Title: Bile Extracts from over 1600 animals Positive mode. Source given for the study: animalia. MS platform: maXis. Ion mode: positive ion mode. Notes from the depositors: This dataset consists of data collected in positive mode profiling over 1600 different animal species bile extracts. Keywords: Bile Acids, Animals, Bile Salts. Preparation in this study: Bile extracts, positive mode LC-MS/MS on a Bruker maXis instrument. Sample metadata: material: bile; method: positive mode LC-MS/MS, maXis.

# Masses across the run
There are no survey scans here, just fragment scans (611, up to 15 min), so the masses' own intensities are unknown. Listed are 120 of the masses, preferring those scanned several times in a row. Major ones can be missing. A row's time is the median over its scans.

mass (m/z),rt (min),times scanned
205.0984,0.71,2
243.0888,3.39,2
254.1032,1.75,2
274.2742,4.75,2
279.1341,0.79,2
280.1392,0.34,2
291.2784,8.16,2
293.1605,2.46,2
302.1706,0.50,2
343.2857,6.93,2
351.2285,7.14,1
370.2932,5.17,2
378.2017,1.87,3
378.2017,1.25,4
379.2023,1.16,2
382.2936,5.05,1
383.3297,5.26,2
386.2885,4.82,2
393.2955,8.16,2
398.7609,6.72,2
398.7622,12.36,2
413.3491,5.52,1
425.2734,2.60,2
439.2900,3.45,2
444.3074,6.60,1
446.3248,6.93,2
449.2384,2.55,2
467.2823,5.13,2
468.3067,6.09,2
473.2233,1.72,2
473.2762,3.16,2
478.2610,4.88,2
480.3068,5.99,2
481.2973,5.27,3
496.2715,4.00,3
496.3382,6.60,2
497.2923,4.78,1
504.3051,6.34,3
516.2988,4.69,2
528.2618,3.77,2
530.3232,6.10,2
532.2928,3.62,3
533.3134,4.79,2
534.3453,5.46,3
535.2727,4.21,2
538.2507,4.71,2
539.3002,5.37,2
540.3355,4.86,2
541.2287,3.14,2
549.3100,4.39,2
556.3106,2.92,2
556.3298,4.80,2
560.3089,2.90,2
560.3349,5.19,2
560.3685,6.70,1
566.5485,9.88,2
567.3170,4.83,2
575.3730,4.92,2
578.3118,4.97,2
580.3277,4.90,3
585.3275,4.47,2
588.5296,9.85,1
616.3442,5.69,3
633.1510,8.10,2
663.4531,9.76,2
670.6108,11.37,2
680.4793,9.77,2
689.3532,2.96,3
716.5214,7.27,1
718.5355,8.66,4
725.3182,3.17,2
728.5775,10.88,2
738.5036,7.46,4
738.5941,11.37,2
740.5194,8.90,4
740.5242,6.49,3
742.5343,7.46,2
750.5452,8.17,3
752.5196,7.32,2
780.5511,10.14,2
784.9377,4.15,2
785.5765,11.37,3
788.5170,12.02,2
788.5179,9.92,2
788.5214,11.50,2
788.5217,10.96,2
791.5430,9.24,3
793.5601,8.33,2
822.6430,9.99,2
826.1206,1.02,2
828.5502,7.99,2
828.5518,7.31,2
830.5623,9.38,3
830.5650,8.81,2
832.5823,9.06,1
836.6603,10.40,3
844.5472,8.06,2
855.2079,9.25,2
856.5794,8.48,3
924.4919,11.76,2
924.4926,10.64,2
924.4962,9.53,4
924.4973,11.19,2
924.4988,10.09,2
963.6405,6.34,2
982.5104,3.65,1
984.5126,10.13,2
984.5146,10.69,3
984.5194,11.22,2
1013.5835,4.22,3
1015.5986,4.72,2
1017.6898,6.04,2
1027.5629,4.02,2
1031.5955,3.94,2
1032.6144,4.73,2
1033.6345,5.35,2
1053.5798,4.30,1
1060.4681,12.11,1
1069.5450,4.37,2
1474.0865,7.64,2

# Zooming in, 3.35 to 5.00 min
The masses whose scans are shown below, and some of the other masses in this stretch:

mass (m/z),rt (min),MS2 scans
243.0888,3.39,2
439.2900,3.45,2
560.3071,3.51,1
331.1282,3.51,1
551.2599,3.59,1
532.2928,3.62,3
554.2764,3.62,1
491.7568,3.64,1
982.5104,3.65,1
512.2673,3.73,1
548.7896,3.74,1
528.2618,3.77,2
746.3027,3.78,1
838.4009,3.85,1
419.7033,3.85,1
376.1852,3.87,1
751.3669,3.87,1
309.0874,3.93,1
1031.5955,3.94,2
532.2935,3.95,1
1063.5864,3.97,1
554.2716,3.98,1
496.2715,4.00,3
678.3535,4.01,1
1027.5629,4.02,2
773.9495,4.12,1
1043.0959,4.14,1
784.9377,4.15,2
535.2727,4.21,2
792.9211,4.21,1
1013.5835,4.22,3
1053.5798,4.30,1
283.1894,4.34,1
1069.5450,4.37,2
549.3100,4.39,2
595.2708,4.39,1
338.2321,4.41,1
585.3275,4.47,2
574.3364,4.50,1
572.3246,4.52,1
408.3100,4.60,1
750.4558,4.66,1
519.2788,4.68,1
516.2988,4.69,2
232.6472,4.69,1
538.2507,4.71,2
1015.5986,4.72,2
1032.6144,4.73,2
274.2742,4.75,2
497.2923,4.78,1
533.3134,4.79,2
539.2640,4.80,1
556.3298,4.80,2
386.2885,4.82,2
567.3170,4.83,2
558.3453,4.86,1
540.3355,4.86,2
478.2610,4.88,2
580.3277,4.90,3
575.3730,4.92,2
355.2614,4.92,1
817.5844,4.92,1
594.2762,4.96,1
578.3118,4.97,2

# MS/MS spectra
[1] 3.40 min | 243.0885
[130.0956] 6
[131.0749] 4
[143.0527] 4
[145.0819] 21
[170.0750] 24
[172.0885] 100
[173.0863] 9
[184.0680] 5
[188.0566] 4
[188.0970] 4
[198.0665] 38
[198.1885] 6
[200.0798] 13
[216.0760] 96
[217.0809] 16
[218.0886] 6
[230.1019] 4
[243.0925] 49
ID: [M+H]+ of C12H10N4O2, probably lumichrome, Cc1cc2nc3[nH]c(=O)[nH]c(=O)c3nc2cc1C. Likely class: Pteridines and derivatives. This scan alone may not settle the call.
Ranked candidates for C12H10N4O2 [M+H]+:
  lumichrome, Cc1cc2nc3[nH]c(=O)[nH]c(=O)c3nc2cc1C 0.83
  none of these 0.17
Assigned peaks:
  m/z 172.0885 C10H10N3+
  m/z 198.0665 C11H8N3O+
  m/z 216.0760 C11H10N3O2+

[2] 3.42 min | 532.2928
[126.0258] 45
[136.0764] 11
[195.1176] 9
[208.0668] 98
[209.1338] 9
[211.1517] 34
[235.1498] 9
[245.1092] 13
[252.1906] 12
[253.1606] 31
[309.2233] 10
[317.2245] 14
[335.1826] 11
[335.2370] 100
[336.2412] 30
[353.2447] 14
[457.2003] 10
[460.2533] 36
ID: Ion C26H46NO8S+, likely [M+H]+ of C26H45NO8S; structure open. Likely class: Steroids and steroid derivatives.
Assigned peaks:
  m/z 136.0764 C8H10NO+
  m/z 195.1176 C15H15+
  m/z 209.1338 C16H17+
  m/z 211.1517 C13H23S+
  m/z 235.1498 C18H19+
  m/z 309.2233 C19H33OS+
  m/z 317.2245 C24H29+
  m/z 335.2370 C24H31O+
  m/z 460.2533 C26H38NO4S+

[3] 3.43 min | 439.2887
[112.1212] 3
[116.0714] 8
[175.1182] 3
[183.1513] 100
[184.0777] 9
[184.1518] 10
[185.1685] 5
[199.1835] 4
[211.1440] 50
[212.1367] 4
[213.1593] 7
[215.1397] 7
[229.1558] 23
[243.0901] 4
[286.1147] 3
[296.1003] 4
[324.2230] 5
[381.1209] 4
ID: Tentative composition C22H39N4O5+. This scan alone may not settle the call.
Ranked candidates for C22H38N4O5 [M+H]+:
  CCC(C)C(N)C(=O)NC(CC(C)C)C(=O)N1CCCC1C(=O)N1CCCC1C(=O)O 0.07
  CCC(C)C(NC(=O)C(N)CC(C)C)C(=O)N1CCCC1C(=O)N1CCCC1C(=O)O (in silico) 0.03
  none of these 0.90
Assigned peaks:
  m/z 116.0714 C5H10NO2+
  m/z 183.1513 C10H19N2O+
  m/z 184.0777 C12H10NO+
  m/z 211.1440 C11H19N2O2+
  m/z 213.1593 C11H21N2O2+
  m/z 215.1397 C10H19N2O3+
  m/z 229.1558 C11H21N2O3+

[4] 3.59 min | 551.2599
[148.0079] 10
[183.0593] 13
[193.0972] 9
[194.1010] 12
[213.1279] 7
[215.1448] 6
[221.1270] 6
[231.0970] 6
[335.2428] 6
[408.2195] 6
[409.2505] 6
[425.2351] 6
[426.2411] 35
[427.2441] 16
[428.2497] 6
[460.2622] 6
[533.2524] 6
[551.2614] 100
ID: Losses from the precursor: H2O to 533.2524. Formula candidates: C28H43N2O5S2+ 0.09. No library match.

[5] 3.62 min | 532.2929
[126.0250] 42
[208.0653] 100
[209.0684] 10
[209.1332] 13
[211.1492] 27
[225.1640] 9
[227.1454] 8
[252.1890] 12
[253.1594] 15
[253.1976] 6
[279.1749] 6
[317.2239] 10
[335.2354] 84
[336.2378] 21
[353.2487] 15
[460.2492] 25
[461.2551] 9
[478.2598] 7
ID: Ion C26H46NO8S+, likely [M+H]+ of C26H45NO8S; structure open. Likely class: Steroids and steroid derivatives.
Assigned peaks:
  m/z 208.0653 C7H14NO4S+
  m/z 209.1332 C16H17+
  m/z 211.1492 C16H19+
  m/z 225.1640 C17H21+
  m/z 253.1594 C18H21O+
  m/z 279.1749 C20H23O+
  m/z 335.2354 C24H31O+
  m/z 353.2487 C24H33O2+

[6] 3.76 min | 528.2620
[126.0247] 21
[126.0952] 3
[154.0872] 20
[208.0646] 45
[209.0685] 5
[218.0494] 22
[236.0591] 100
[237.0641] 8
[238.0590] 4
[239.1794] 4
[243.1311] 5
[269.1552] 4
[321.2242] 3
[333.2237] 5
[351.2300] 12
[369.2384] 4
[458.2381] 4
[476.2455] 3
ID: Ion C26H42NO8S+, likely [M+H]+ of C26H41NO8S; structure open. Likely class: Steroids and steroid derivatives. This scan alone may not settle the call.
Ranked candidates:
  CC(CCC(=O)NCCS(=O)(=O)O)C1CCC2C3C(O)CC4CC(O)CCC4(C)C3C(=O)C(=O)C12C as [M+H]+ (in silico) 0.10
  CC(CCC(=O)OCCS(=O)(=O)O)C1CCC2C3C(=O)CC4CC(=O)CCC4(C)C3CC(=O)C12C as [M+NH4]+ 0.04
  none of these 0.86
Assigned peaks:
  m/z 154.0872 C8H12NO2+
  m/z 208.0646 C7H14NO4S+
  m/z 218.0494 C8H12NO4S+
  m/z 236.0591 C8H14NO5S+
  m/z 351.2300 C24H31O2+

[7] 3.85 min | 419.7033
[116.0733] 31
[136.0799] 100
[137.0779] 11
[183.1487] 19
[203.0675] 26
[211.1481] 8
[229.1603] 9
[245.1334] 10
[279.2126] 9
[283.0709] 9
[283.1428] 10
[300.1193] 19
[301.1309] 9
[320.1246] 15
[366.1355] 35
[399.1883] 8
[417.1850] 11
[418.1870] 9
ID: No formula scored well. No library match.

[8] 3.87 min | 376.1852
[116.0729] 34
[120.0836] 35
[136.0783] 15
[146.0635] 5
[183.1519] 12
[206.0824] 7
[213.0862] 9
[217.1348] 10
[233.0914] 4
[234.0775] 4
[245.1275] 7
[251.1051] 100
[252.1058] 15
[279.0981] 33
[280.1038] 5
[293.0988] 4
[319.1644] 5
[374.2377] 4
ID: Tentative composition C19H26N3O5+. This spectrum alone may not be enough to confirm it.
Ranked candidates for C19H25N3O5 [M+H]+:
  Pro-Tyr-Pro, O=C(NC(Cc1ccc(O)cc1)C(=O)N1CCCC1C(=O)O)C1CCCN1 0.19
  NC(Cc1ccc(OC(=O)C2CCCN2)cc1)C(=O)OC(=O)C1CCCN1 0.10
  none of these 0.71
Assigned peaks:
  m/z 206.0824 C11H12NO3+
  m/z 213.0862 C9H13N2O4+
  m/z 217.1348 C13H17N2O+
  m/z 234.0775 C12H12NO4+
  m/z 245.1275 C14H17N2O2+
  m/z 251.1051 C12H15N2O4+
  m/z 279.0981 C13H15N2O5+
  m/z 319.1644 C17H23N2O4+

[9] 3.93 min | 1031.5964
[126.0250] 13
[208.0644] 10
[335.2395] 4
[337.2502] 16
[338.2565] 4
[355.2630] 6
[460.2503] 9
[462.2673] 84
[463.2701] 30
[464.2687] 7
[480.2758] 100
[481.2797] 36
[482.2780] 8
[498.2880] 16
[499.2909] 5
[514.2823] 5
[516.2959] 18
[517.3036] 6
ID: Ion formula C52H91N2O14S2+; adduct and structure open. Likely class: Steroids and steroid derivatives.
Assigned peaks:
  m/z 208.0644 C7H14NO4S+

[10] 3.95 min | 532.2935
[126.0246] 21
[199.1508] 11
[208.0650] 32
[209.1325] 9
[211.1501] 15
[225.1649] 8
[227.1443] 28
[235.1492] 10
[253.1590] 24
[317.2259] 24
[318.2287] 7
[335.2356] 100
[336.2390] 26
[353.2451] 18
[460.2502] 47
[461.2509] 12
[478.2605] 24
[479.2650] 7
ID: Ion C26H46NO8S+, likely [M+H]+ of C26H45NO8S; structure open. Likely class: Steroids and steroid derivatives.
Ranked candidates for C26H45NO8S [M+H]+:
  CC(CCC(=O)NCCS(=O)(=O)O)C1CCC2(O)C3C(O)CC4CC(O)CC(O)C4(C)C3CCC12C 0.04
  CC(CCC(=O)NCCS(=O)(=O)O)C1CCC2C3C(O)C(O)C4CC(O)CCC4(C)C3CC(O)C12C (in silico) 0.03
  CC(CCC(=O)NCCS(=O)(=O)O)C1CCC2C3C(O)CC4CC(O)CC(O)C4(C)C3CC(O)C12C (in silico) 0.03
  none of these 0.90
Assigned peaks:
  m/z 199.1508 C12H23S+
  m/z 208.0650 C7H14NO4S+
  m/z 209.1325 C16H17+
  m/z 211.1501 C16H19+
  m/z 225.1649 C17H21+
  m/z 227.1443 C16H19O+
  m/z 235.1492 C18H19+
  m/z 253.1590 C18H21O+
  m/z 317.2259 C24H29+
  m/z 335.2356 C24H31O+

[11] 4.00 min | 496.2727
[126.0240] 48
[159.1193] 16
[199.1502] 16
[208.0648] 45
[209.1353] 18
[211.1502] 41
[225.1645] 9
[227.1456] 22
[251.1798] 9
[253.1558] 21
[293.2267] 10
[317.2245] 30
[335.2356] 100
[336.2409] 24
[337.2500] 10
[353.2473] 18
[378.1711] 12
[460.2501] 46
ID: Elutes with scan 10, and the two masses fit one molecule, C26H45NO8S, as [M+H]+ there and [M+H-2H2O]+ here. The ion is then C26H42NO6S+.
Assigned peaks:
  m/z 159.1193 C9H19S+
  m/z 199.1502 C15H19+
  m/z 208.0648 C7H14NO4S+
  m/z 209.1353 C13H21S+
  m/z 211.1502 C16H19+
  m/z 225.1645 C17H21+
  m/z 251.1798 C19H23+
  m/z 293.2267 C22H29+
  m/z 335.2356 C24H31O+
  m/z 353.2473 C24H33O2+
  m/z 460.2501 C26H38NO4S+

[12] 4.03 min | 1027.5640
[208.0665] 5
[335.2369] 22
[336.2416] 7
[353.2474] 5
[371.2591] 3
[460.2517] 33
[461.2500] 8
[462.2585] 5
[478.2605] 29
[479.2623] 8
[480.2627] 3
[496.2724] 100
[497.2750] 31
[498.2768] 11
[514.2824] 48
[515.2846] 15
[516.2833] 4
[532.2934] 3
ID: Ion formula C52H87N2O14S2+; adduct and structure open. Likely class: Steroids and steroid derivatives.

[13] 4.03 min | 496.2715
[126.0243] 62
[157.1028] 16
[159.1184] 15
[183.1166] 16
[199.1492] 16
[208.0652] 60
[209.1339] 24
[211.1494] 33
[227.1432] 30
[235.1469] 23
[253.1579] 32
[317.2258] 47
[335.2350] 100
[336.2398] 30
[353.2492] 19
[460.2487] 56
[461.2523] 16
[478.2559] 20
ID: Appears at about the same time as scan 10, and the two masses fit one molecule, C26H45NO8S, as [M+H]+ there and [M+H-2H2O]+ here. That would make the ion C26H42NO6S+.
Assigned peaks:
  m/z 157.1028 C12H13+
  m/z 159.1184 C12H15+
  m/z 183.1166 C14H15+
  m/z 199.1492 C15H19+
  m/z 208.0652 C7H14NO4S+
  m/z 209.1339 C16H17+
  m/z 211.1494 C16H19+
  m/z 227.1432 C16H19O+
  m/z 235.1469 C18H19+
  m/z 253.1579 C18H21O+
  m/z 317.2258 C24H29+

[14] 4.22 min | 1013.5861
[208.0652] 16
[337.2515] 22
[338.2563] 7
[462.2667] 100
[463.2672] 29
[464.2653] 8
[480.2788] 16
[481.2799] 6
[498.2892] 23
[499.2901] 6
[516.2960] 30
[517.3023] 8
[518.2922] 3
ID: Tentative composition C52H89N2O13S2+. Another ion of the same compound would help confirm this.
Assigned peaks:
  m/z 208.0652 C7H14NO4S+

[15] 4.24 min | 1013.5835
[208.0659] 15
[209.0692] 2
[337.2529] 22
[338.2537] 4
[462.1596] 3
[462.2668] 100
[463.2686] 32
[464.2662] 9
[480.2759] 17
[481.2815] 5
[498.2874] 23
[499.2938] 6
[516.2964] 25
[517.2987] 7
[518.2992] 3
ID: Tentative composition C52H89N2O13S2+. Another ion of the same compound would help confirm this.
Assigned peaks:
  m/z 208.0659 C7H14NO4S+

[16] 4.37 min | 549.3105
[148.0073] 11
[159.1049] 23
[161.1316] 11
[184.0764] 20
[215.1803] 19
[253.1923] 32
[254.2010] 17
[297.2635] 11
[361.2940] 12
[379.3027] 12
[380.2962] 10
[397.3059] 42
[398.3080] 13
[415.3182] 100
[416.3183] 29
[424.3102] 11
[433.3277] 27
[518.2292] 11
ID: Tentative composition C27H49O9S+. Much of the strong signal is not assigned to this ion.

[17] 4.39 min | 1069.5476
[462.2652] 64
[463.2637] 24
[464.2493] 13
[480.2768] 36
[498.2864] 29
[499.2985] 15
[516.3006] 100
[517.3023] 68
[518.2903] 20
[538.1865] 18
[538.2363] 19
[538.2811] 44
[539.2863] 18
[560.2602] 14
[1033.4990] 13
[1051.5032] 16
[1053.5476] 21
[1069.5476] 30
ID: Tentative composition C52H90KN2O14S2+. Another ion of the same compound would help confirm this.

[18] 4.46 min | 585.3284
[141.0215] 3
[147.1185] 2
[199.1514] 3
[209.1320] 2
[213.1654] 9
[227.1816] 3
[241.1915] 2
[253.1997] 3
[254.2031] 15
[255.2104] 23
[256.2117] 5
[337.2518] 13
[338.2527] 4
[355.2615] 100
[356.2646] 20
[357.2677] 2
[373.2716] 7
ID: Putatively Cholic acid glucuronide (C30H48O11, [M+H]+): CC(CCC(=O)O)C1CCC2C3C(O)CC4CC(OC5OC(C(=O)O)C(O)C(O)C5O)CCC4(C)C3CC(O)C12C Regioisomers cannot be ruled out by MS2. Belongs to Lipids and lipid-like molecules / Steroids and steroid derivatives.
Assigned peaks:
  m/z 147.1185 C11H15+
  m/z 209.1320 C16H17+
  m/z 213.1654 C16H21+
  m/z 227.1816 C17H23+
  m/z 255.2104 C19H27+
  m/z 355.2615 C24H35O2+
  m/z 373.2716 C24H37O3+

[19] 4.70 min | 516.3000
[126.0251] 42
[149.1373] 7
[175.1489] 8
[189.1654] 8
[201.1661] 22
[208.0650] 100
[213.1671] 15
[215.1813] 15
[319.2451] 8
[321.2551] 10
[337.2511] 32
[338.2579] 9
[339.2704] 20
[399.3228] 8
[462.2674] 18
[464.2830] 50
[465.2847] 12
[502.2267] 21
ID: [M+H]+ of C26H45NO7S; probably Taurocholic acid, CC(CCC(=O)NCCS(=O)(=O)O)C1CCC2C3C(O)CC4CC(O)CCC4(C)C3CC(O)C12C or a near isomer. Likely class: Steroids and steroid derivatives.
Ranked candidates for C26H45NO7S [M+H]+:
  Taurocholic acid, CC(CCC(=O)NCCS(=O)(=O)O)C1CCC2C3C(O)CC4CC(O)CCC4(C)C3CC(O)C12C 0.32
  CC(CCC(=O)NCCS(=O)(=O)O)C1CCC2C3(O)CCC4CC(O)CCC4(C)C3CC(O)C12C 0.04
  CC(CCC(=O)NCCS(=O)(=O)O)C1CCC2C3C(O)CC4CC(O)CCC4(C)C3C(O)CC12C 0.03
  CC(CCC(=O)NCCS(=O)(=O)O)C1CCC2C3CC(O)C4CC(O)CCC4(C)C3CC(O)C12C 0.03
  none of these 0.58
Assigned peaks:
  m/z 175.1489 C13H19+
  m/z 189.1654 C14H21+
  m/z 208.0650 C7H14NO4S+
  m/z 213.1671 C13H25S+
  m/z 215.1813 C16H23+
  m/z 337.2511 C24H33O+
  m/z 462.2674 C26H40NO4S+

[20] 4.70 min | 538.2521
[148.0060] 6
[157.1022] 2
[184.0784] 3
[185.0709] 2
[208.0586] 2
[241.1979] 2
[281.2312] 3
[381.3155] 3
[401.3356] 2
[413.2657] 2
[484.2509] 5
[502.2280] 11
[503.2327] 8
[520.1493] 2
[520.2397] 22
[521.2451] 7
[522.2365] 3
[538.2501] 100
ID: Level 4: C26H32FN9OS | [M+H]+.
Assigned peaks:
  m/z 208.0586 C11H11FNS+
  m/z 503.2327 C26H31N8OS+
  m/z 520.2397 C26H31FN9S+
  m/z 538.2501 precursor

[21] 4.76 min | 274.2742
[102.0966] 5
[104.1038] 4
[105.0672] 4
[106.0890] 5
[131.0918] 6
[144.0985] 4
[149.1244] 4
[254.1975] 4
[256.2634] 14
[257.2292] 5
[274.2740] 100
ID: Ion formula C16H36NO2+; adduct and structure open.

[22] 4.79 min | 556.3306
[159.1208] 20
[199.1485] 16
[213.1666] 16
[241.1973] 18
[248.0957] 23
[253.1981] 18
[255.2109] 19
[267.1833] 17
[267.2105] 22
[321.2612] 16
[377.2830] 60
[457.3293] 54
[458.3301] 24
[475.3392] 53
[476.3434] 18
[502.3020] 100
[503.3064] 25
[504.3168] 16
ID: [M+H-H2O]+ of C29H51NO8S; a weak lead is CC(CCC(O)C(C)C(=O)NCCS(=O)(=O)O)C1CCC2C3C(O)CC4CC(O)CCC4(C)C3CC(O)C12C or something close to it. Likely class: Steroids and steroid derivatives. This scan alone may not settle the call.
Assigned peaks:
  m/z 159.1208 C9H19S+
  m/z 199.1485 C15H19+
  m/z 213.1666 C13H25S+
  m/z 248.0957 C10H18NO4S+
  m/z 253.1981 C16H29S+
  m/z 255.2109 C19H27+
  m/z 267.2105 C20H27+
  m/z 321.2612 C21H37S+
  m/z 377.2830 C27H37O+
  m/z 457.3293 C29H45O4+
  m/z 475.3392 C29H47O5+
  m/z 502.3020 C29H44NO4S+

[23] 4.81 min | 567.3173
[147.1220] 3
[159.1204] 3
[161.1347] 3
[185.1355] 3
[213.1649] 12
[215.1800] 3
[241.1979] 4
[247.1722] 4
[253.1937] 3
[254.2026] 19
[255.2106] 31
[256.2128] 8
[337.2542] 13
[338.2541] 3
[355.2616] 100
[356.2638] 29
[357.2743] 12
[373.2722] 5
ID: Ion formula C30H47O10+; adduct and structure open. Likely class: Steroids and steroid derivatives.
Assigned peaks:
  m/z 213.1649 C16H21+
  m/z 255.2106 C19H27+
  m/z 337.2542 C24H33O+
  m/z 355.2616 C24H35O2+
  m/z 373.2722 C24H37O3+

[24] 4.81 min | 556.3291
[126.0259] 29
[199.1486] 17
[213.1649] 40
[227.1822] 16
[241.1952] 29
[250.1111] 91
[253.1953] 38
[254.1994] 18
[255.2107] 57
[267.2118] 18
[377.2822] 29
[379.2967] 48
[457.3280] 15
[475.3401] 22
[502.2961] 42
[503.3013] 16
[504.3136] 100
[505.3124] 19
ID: Ion formula C29H50NO7S+; adduct and structure open. Likely class: Steroids and steroid derivatives.
Assigned peaks:
  m/z 199.1486 C15H19+
  m/z 213.1649 C16H21+
  m/z 227.1822 C14H27S+
  m/z 241.1952 C18H25+
  m/z 250.1111 C10H20NO4S+
  m/z 253.1953 C19H25+
  m/z 255.2107 C19H27+
  m/z 267.2118 C20H27+
  m/z 377.2822 C27H37O+
  m/z 475.3401 C29H47O5+

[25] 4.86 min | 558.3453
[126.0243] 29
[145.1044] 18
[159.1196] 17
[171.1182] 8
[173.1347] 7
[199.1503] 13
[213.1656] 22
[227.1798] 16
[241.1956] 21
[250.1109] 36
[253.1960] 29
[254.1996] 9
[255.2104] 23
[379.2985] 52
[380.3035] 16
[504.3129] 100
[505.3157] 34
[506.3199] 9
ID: [M+H]+ of C29H51NO7S; a weak lead is CC(CCCC(C)C1CCC2C3C(O)CC4CC(O)CCC4(C)C3CC(O)C12C)C(=O)NCCS(=O)(=O)O or something close to it. Likely class: Steroids and steroid derivatives.
Ranked candidates for C29H51NO7S [M+H]+:
  CC(CCCC(C)C1CCC2C3C(O)CC4CC(O)CCC4(C)C3CC(O)C12C)C(=O)NCCS(=O)(=O)O 0.27
  CC(CCCC(C)C1C(O)CC2C3C(O)CC4CC(O)CCC4(C)C3CCC21C)C(=O)NCCS(=O)(=O)O (in silico) 0.06
  CC(CCCC(C)C1CCC2C3C(O)CC4CC(O)CC(O)C4(C)C3CCC12C)C(=O)NCCS(=O)(=O)O 0.05
  none of these 0.62
Assigned peaks:
  m/z 145.1044 C8H17S+
  m/z 159.1196 C9H19S+
  m/z 171.1182 C13H15+
  m/z 199.1503 C15H19+
  m/z 213.1656 C16H21+
  m/z 227.1798 C17H23+
  m/z 241.1956 C18H25+
  m/z 250.1109 C10H20NO4S+
  m/z 253.1960 C19H25+
  m/z 255.2104 C19H27+
  m/z 379.2985 C27H39O+

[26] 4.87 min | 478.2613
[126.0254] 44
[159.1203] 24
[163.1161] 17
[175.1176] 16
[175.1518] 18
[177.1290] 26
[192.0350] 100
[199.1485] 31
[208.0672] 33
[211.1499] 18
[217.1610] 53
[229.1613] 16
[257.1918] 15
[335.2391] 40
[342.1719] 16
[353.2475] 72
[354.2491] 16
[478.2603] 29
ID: Ion C26H40NO5S+, likely [M+H]+ of C26H39NO5S; structure open. Likely class: Steroids and steroid derivatives.
Ranked candidates:
  CC(CCC(=O)NCCS(=O)(=O)O)C1CCC2C3C=CC4=CC(=O)CCC4(C)C3CCC12C as [M+H]+ (in silico) 0.17
  CC(CCC(=O)NCCS(=O)(=O)O)C1CCC2C3C(O)CC4=CC(=O)CCC4(C)C3CCC12C as [M+H-H2O]+ 0.06
  none of these 0.77
Assigned peaks:
  m/z 159.1203 C9H19S+
  m/z 163.1161 C8H19OS+
  m/z 175.1518 C10H23S+
  m/z 177.1290 C12H17O+
  m/z 199.1485 C15H19+
  m/z 211.1499 C16H19+
  m/z 257.1918 C18H25O+
  m/z 353.2475 C24H33O2+
  m/z 478.2603 precursor

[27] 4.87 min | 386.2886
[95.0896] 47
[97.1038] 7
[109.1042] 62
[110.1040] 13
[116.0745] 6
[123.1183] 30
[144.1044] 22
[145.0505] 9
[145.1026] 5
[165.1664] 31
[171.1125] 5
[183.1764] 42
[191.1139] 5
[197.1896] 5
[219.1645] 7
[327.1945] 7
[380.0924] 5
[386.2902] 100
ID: Tentative composition C21H40NO5+. This scan alone may not settle the call. Much of the strong signal is not assigned to this ion.

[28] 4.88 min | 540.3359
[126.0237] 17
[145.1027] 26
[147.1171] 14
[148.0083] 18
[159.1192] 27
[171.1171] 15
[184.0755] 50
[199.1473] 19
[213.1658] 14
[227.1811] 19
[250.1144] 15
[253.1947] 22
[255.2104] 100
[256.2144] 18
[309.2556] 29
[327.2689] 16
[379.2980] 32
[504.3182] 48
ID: Losses from the precursor: 2 H2O to 504.3182. Low-mass fragments fit 147.1171 C11H15+, 145.1027 C11H13+. No formula scored well. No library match. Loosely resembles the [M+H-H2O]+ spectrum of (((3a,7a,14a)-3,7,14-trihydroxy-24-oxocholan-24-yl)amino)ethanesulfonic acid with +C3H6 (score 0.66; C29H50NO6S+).

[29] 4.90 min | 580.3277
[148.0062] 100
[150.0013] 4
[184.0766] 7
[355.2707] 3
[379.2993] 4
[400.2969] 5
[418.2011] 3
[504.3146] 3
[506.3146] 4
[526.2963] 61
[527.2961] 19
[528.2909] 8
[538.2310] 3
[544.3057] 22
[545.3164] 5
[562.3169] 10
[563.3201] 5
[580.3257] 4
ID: Elutes with scan 25, and the two masses fit one molecule, C29H51NO7S, as [M+H]+ there and [M+Na]+ here. So this ion is probably C29H51NNaO7S+.
Assigned peaks:
  m/z 148.0062 C4H6NO3S+
  m/z 562.3169 C29H49NNaO6S+
  m/z 580.3257 precursor

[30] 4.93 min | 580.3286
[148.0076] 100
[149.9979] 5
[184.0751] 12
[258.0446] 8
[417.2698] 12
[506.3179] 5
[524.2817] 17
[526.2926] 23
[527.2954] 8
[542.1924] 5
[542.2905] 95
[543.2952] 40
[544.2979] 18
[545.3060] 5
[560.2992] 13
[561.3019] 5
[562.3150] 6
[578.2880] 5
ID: Appears at about the same time as scan 25, and together they fit one molecule, C29H51NO7S, as [M+H]+ there and [M+Na]+ here. [M+Na]+ of C29H51NO7S; a weak lead is CC(CCCC(C)C1CCC2C3C(O)CC4CC(O)CCC4(C)C3CC(O)C12C)C(=O)NCCS(=O)(=O)O or something close to it.

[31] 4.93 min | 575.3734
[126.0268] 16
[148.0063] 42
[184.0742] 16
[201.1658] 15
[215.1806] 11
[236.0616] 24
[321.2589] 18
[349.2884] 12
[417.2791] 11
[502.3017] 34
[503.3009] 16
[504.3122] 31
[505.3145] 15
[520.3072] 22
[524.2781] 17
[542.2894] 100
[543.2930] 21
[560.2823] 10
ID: Comes out with scan 25, and the two masses fit one molecule, C29H51NO7S, as [M+H]+ there and [M+NH4]+ here. The ion is then C29H55N2O7S+.
Assigned peaks:
  m/z 148.0063 C4H6NO3S+
  m/z 201.1658 C15H21+
  m/z 215.1806 C16H23+
  m/z 321.2589 C16H37N2O2S+
  m/z 417.2791 C21H41N2O4S+
  m/z 503.3009 C26H47O7S+

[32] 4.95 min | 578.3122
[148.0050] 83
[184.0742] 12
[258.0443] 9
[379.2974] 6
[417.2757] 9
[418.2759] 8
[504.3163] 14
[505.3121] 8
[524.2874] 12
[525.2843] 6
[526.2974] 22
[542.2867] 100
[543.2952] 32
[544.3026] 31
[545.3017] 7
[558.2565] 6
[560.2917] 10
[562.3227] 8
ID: Ion C29H49NNaO7S+, likely [M+Na]+ of C29H49NO7S; structure open.

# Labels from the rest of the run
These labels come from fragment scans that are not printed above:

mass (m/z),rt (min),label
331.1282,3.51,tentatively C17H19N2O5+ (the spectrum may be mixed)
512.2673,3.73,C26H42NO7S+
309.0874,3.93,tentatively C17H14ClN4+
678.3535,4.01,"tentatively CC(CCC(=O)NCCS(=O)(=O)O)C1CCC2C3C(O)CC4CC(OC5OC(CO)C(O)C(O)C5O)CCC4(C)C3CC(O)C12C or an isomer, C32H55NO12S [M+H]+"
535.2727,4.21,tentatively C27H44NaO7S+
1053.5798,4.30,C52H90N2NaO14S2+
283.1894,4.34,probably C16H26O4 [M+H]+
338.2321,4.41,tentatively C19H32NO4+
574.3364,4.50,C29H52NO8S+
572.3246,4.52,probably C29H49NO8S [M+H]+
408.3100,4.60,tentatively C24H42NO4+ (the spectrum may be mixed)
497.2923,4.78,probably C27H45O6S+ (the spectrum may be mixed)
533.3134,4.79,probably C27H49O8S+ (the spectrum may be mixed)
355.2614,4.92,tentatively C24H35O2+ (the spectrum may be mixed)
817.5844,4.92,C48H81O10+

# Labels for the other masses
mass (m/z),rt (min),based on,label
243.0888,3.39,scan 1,"likely lumichrome, C12H10N4O2 [M+H]+"
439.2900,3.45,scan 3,tentatively C22H39N4O5+
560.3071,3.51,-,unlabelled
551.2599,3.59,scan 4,unlabelled
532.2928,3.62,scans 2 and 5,probably C26H45NO8S [M+H]+
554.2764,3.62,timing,probably [M+Na]+ of the molecule that gives 532.2928 (C26H45NO8S)
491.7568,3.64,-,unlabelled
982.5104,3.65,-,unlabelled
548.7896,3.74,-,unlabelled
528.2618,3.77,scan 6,probably C26H41NO8S [M+H]+
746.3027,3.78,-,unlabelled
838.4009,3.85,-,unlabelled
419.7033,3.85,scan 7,unlabelled
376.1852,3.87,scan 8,tentatively C19H26N3O5+
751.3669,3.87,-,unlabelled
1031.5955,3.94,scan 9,C52H91N2O14S2+
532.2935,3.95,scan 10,probably C26H45NO8S [M+H]+
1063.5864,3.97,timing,probably [2M+H]+ of the molecule that gives 532.2935 (C26H45NO8S)
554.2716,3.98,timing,probably [M+Na]+ of the molecule that gives 532.2935 (C26H45NO8S)
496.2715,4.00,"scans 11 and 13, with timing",probably [M+H-2H2O]+ of the molecule that gives 532.2935 (C26H45NO8S)
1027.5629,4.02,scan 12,C52H87N2O14S2+
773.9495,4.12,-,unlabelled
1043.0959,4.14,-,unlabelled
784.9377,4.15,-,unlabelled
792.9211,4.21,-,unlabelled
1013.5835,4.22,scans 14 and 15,tentatively C52H89N2O13S2+
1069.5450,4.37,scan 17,tentatively C52H90KN2O14S2+
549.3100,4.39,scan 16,tentatively C27H49O9S+ (the spectrum may be mixed)
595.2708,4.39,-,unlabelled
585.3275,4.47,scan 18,"putatively Cholic acid glucuronide or an isomer, C30H48O11 [M+H]+"
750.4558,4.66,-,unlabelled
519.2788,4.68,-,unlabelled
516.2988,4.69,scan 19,"likely Taurocholic acid or an isomer, C26H45NO7S [M+H]+"
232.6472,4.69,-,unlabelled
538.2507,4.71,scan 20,probably C26H32FN9OS [M+H]+
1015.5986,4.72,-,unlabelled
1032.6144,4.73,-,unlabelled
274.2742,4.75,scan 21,probably C16H36NO2+
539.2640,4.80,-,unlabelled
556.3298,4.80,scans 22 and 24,"tentatively CC(CCC(O)C(C)C(=O)NCCS(=O)(=O)O)C1CCC2C3C(O)CC4CC(O)CCC4(C)C3CC(O)C12C or an isomer, C29H51NO8S [M+H-H2O]+"
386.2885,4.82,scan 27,tentatively C21H40NO5+ (the spectrum may be mixed)
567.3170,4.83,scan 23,C30H47O10+
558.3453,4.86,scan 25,"tentatively CC(CCCC(C)C1CCC2C3C(O)CC4CC(O)CCC4(C)C3CC(O)C12C)C(=O)NCCS(=O)(=O)O or an isomer, C29H51NO7S [M+H]+"
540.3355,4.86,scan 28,unlabelled
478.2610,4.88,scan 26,probably C26H39NO5S [M+H]+
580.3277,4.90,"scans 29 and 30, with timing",probably [M+Na]+ of the molecule that gives 558.3453 (C29H51NO7S)
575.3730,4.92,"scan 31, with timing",probably [M+NH4]+ of the molecule that gives 558.3453 (C29H51NO7S)
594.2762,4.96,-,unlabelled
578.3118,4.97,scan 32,probably C29H49NO7S [M+Na]+

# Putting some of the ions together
- At 3.62 min, 2 masses probably come from one molecule, C26H45NO8S: 532.2928 [M+H]+ and 554.2764 [M+Na]+.
- At 3.95 min, 4 masses probably come from one molecule, C26H45NO8S: 532.2935 [M+H]+, 554.2716 [M+Na]+, 496.2715 [M+H-2H2O]+ and 1063.5864 [2M+H]+.
- At 4.86 min, 3 masses probably come from one molecule, tentatively CC(CCCC(C)C1CCC2C3C(O)CC4CC(O)CCC4(C)C3CC(O)C12C)C(=O)NCCS(=O)(=O)O or an isomer (C29H51NO7S): 558.3453 [M+H]+, 580.3277 [M+Na]+ and 575.3730 [M+NH4]+.